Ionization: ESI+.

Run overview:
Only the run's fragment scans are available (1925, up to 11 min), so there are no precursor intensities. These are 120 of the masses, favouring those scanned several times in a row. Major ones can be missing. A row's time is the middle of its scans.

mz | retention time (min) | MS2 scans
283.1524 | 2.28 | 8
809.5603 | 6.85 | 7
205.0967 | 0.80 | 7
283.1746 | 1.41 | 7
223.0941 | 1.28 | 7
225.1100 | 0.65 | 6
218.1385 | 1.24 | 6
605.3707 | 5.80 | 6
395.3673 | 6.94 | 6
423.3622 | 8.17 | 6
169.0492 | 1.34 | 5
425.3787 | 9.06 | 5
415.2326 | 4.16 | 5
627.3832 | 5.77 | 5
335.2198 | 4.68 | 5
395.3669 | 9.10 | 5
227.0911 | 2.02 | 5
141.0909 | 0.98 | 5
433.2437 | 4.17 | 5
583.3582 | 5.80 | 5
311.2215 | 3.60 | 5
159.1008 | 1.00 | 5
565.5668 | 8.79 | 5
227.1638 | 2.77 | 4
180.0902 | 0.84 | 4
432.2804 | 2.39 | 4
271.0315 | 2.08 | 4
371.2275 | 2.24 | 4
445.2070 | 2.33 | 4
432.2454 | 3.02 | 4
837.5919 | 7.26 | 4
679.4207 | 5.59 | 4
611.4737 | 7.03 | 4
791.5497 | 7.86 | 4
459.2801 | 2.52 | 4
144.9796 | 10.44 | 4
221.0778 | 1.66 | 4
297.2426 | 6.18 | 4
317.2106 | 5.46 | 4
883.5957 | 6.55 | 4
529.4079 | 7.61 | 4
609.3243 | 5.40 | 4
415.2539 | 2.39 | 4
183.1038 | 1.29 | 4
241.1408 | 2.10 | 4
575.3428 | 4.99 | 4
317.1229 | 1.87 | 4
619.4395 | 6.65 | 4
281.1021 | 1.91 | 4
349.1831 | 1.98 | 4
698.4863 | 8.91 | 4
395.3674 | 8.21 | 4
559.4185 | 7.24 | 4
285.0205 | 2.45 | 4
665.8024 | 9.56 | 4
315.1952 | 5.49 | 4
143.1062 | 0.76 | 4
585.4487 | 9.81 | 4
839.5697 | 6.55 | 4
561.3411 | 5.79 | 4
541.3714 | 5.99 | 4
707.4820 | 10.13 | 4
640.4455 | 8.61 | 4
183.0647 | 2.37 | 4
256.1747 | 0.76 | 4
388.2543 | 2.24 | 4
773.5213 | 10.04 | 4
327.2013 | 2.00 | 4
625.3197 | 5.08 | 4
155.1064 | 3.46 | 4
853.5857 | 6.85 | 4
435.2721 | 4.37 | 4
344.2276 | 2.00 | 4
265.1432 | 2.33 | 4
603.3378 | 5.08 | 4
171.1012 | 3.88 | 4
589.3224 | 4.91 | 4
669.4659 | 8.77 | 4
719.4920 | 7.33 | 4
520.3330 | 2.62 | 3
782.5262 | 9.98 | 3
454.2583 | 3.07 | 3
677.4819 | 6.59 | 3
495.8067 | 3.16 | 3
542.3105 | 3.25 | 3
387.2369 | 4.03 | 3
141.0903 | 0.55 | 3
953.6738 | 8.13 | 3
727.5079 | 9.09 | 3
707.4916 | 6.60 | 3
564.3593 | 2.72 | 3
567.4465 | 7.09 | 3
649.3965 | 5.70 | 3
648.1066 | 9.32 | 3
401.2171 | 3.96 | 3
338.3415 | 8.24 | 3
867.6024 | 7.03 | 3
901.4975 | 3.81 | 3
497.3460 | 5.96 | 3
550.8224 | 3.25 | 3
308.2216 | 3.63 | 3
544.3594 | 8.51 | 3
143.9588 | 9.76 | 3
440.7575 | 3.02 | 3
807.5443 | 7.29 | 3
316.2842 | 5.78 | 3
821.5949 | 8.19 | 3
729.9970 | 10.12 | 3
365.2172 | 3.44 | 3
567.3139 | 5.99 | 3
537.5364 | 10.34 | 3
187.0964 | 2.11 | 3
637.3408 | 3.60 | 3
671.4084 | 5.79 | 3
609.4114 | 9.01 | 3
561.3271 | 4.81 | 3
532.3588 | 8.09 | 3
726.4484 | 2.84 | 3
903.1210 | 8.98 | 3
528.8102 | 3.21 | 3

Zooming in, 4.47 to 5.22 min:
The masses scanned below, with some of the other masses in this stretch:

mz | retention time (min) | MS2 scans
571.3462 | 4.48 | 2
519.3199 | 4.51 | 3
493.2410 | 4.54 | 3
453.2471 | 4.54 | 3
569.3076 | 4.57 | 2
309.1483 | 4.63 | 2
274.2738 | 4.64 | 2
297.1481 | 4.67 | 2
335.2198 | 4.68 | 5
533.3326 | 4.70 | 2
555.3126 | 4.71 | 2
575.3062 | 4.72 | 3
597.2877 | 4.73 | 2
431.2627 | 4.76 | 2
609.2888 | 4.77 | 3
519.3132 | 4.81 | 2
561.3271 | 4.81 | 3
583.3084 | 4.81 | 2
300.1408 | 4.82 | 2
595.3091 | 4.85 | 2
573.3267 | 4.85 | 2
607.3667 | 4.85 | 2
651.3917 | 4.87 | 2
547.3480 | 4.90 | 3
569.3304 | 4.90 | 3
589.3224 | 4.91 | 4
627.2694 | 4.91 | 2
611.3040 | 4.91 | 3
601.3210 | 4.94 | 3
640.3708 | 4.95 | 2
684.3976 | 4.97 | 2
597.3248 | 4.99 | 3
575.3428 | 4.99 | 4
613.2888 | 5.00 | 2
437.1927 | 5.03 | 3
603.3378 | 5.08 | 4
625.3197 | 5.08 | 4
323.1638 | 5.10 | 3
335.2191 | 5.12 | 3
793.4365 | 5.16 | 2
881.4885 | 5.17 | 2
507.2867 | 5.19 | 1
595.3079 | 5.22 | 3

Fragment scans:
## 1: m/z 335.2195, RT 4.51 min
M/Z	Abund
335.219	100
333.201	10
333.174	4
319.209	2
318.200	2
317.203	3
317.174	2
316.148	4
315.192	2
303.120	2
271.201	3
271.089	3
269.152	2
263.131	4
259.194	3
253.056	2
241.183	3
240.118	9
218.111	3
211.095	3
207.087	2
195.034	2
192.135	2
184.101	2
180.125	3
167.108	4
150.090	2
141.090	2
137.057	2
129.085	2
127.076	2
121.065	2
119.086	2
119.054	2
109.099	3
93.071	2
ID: Ion formula probably C18H32NaO4+. A better scan would help confirm this.

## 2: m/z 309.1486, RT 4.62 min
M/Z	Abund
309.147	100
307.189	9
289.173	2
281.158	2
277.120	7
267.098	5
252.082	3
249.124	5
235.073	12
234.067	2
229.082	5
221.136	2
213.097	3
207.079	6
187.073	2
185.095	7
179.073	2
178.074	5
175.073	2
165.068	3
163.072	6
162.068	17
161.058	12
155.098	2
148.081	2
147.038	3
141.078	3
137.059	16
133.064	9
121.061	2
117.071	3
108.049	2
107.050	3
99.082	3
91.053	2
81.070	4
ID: Composition C20H21O3+; not identified further. A better scan would help confirm this.

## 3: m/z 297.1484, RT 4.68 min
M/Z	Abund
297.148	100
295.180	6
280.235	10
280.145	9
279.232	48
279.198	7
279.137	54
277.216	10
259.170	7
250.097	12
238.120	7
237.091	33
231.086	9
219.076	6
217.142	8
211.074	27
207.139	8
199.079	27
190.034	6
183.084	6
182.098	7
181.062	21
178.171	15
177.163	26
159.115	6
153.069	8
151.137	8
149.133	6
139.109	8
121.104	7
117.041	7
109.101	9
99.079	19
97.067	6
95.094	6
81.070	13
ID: Likely formula C19H20O3 ([M+H]+, ion C19H21O3+).

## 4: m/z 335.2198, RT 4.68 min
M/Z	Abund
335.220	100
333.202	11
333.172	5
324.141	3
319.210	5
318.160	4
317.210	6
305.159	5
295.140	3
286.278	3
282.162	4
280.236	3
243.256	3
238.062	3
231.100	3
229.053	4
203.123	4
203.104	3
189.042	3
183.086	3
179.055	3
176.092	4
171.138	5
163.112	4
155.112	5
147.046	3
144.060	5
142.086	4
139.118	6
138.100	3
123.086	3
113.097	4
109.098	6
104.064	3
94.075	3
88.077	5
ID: Ion formula probably C18H32NaO4+.

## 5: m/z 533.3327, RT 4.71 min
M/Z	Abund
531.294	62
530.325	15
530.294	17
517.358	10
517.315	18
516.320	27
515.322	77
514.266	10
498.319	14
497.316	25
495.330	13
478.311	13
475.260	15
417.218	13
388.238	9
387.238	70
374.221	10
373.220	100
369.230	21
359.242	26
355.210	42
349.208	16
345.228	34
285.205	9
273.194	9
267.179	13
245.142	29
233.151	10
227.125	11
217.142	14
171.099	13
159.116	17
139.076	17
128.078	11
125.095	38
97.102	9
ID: Likely formula C27H48O10 ([M+H]+, ion C27H49O10+). (p = 0.77).
Annotated peaks: 125.095: C8H13O+ | 159.116: C12H15+ | 217.142: C11H21O4+ | 267.179: C12H27O6+ | 285.205: C16H29O4+ | 345.228: C18H33O6+ | 355.210: C19H31O6+ | 359.242: C19H35O6+ | 373.220: C19H33O7+ | 387.238: C20H35O7+ | 498.319: C27H46O8+• | 515.322: C27H47O9+ loss of H2O

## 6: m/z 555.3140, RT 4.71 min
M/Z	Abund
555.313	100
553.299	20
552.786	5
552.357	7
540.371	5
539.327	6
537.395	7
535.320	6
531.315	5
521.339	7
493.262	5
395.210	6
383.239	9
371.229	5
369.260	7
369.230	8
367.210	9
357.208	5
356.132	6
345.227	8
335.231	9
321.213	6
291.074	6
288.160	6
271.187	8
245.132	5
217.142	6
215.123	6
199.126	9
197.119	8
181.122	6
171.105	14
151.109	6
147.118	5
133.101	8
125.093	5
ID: Appears at about the same time as scan 5, and together they fit one molecule, C27H48O10, as [M+H]+ there and [M+Na]+ here. So this ion is probably C27H48NaO10+.

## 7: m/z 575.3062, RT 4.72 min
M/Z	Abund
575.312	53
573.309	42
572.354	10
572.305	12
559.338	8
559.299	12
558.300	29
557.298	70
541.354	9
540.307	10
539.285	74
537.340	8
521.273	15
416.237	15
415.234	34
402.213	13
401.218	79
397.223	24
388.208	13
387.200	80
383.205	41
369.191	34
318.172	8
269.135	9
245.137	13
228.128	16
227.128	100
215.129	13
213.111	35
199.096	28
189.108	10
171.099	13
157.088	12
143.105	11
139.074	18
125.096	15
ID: Mass differences fit 2 H2O to 539.285, 3 H2O to 521.273. Fragments with one fitting formula: 125.096 C8H13O+. Formula candidates: C29H43N4O8+, score 0.09. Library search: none.

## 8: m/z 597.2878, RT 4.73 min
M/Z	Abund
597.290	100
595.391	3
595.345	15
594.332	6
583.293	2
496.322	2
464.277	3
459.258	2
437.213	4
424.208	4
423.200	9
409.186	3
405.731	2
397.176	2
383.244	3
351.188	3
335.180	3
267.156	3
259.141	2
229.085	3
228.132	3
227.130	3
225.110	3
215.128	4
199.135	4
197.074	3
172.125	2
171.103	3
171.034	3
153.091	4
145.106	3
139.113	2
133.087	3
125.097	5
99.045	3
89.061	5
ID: Ion formula probably C28H46NaO12+. A better scan would help confirm this.

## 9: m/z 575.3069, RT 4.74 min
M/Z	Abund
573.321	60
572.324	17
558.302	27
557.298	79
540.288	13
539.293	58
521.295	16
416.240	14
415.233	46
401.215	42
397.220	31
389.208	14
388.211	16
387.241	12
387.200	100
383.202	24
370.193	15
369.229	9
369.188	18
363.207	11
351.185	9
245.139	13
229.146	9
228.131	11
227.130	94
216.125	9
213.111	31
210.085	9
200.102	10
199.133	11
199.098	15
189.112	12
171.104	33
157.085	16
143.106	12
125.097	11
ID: Ion formula probably C28H47O12+. A better scan would help confirm this.

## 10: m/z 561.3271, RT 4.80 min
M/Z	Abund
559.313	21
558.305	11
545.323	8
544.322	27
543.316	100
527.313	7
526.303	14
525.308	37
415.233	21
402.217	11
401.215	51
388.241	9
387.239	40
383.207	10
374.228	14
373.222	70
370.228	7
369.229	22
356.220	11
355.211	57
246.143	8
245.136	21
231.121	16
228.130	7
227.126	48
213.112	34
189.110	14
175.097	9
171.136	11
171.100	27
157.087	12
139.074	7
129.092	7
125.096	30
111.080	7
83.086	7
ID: Ion formula probably C28H49O11+.
Annotated peaks: 83.086: C6H11+ | 111.080: C7H11O+ | 125.096: C8H13O+ | 139.074: C8H11O2+ | 175.097: C8H15O4+ | 213.112: C11H17O4+ | 355.211: C19H31O6+ | 356.220: C19H32O6+• | 373.222: C19H33O7+ | 383.207: C20H31O7+ | 401.215: C20H33O8+ | 415.233: C21H35O8+ | 543.316: C28H47O10+ loss of H2O

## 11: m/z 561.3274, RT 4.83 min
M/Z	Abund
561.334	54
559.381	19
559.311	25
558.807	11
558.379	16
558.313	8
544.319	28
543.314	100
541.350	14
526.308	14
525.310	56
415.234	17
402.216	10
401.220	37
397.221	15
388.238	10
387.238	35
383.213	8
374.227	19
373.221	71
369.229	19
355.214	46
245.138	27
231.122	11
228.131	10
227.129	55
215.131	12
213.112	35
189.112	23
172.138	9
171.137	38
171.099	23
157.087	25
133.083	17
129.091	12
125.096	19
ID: Mass differences fit H2O to 543.314. Fragments with one fitting formula: 171.137 C10H19O2+, 129.091 C7H13O2+, 125.096 C8H13O+. No confident formula. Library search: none.

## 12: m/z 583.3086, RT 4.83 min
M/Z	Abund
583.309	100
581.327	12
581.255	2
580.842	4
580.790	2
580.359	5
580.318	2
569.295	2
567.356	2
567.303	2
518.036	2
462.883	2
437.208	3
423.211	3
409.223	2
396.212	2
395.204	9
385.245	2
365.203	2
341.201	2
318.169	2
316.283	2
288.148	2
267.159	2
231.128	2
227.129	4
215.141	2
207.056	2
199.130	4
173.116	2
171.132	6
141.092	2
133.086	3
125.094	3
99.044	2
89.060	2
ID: Composition C28H48NaO11+; not identified further. Another ion of the same compound would help confirm this.

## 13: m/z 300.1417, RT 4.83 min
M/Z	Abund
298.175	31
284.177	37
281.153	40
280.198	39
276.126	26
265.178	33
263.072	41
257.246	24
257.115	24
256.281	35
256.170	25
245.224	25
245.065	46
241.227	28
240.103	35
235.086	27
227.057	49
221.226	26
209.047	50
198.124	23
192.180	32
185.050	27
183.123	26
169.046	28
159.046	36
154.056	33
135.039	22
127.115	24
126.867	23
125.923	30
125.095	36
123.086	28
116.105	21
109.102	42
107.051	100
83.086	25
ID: Fragments with one fitting formula: 83.086 C6H11+. No confident formula. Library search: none.

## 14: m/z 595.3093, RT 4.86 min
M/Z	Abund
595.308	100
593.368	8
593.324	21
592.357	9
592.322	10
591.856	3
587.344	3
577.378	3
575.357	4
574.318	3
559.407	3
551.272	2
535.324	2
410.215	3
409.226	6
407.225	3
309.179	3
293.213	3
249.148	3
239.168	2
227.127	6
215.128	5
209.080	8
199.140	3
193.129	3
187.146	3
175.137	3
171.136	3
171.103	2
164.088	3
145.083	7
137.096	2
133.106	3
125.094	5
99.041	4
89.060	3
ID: Ion formula probably C29H48NaO11+. Another ion of the same compound would help confirm this.

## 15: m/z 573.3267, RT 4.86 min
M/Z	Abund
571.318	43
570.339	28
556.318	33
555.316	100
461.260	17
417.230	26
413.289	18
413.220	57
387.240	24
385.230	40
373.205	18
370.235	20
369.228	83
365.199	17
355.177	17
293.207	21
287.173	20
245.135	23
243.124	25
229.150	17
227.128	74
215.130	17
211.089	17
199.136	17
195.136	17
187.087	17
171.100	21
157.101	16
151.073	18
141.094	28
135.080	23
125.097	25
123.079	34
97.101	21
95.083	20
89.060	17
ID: Mass differences fit H2O to 555.316. Fragments with one fitting formula: 157.101 C12H13+, 135.080 C9H11O+, 97.101 C7H13+, 89.060 C4H9O2+. No confident formula. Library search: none.

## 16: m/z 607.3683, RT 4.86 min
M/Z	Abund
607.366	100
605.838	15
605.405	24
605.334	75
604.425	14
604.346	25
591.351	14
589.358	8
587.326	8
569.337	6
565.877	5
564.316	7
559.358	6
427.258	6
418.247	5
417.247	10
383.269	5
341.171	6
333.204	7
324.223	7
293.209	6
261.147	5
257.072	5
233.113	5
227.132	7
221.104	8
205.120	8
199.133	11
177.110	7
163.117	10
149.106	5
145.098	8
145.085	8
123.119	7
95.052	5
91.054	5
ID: Ion formula probably C28H56NaO12+. Another ion of the same compound would help confirm this.

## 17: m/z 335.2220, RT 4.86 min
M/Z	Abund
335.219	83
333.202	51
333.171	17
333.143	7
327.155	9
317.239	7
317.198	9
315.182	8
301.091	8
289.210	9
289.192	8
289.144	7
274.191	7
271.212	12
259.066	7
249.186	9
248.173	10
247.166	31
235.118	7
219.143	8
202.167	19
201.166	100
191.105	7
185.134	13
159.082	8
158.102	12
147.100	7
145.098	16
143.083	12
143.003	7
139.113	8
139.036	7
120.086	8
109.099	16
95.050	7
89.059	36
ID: Ion formula probably C20H31O4+.

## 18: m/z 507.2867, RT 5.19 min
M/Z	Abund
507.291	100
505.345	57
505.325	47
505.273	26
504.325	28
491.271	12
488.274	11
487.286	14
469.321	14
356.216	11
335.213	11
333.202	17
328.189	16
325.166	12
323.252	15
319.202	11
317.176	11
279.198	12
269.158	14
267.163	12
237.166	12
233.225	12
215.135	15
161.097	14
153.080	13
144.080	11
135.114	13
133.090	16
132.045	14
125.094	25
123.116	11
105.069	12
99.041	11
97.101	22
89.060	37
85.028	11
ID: Fragments with one fitting formula: 144.080 C10H10N+, 123.116 C9H15+, 97.101 C7H13+, 89.060 C4H9O2+, 85.028 C4H5O2+. No confident formula. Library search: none.

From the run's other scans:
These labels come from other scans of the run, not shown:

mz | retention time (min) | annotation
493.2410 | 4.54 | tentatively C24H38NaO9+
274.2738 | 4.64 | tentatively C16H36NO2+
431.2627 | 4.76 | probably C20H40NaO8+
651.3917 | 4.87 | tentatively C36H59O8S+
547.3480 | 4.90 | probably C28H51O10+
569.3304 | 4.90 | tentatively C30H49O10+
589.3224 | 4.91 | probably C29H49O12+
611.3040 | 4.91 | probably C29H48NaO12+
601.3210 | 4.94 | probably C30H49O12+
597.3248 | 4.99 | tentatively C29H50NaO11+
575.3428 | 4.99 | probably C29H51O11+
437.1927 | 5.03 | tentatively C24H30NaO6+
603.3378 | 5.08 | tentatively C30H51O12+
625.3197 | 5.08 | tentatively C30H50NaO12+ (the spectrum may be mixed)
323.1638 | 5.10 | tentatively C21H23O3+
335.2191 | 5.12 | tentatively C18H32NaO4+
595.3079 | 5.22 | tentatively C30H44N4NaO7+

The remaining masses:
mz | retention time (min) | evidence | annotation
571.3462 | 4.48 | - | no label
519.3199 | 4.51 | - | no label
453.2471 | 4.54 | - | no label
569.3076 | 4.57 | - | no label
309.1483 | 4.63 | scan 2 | probably C20H21O3+
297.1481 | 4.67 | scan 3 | probably C19H20O3 [M+H]+
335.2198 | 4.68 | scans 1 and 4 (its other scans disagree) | tentatively C18H32NaO4+
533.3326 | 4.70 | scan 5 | probably C27H48O10 [M+H]+
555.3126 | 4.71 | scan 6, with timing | probably [M+Na]+ of the molecule that gives 533.3326 (C27H48O10)
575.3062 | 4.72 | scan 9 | tentatively C28H47O12+
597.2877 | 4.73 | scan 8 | tentatively C28H46NaO12+
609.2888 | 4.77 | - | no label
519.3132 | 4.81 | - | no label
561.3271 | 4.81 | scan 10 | tentatively C28H49O11+
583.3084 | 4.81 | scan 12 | probably C28H48NaO11+
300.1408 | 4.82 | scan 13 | no label
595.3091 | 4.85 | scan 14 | tentatively C29H48NaO11+
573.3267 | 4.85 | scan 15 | no label
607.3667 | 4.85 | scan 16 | tentatively C28H56NaO12+
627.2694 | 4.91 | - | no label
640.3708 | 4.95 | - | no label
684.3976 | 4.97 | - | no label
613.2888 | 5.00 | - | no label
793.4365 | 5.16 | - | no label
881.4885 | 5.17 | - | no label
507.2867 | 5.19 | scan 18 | no label

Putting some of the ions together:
- At 4.70 min, 2 masses probably come from one molecule, C27H48O10: 533.3326 [M+H]+ and 555.3126 [M+Na]+.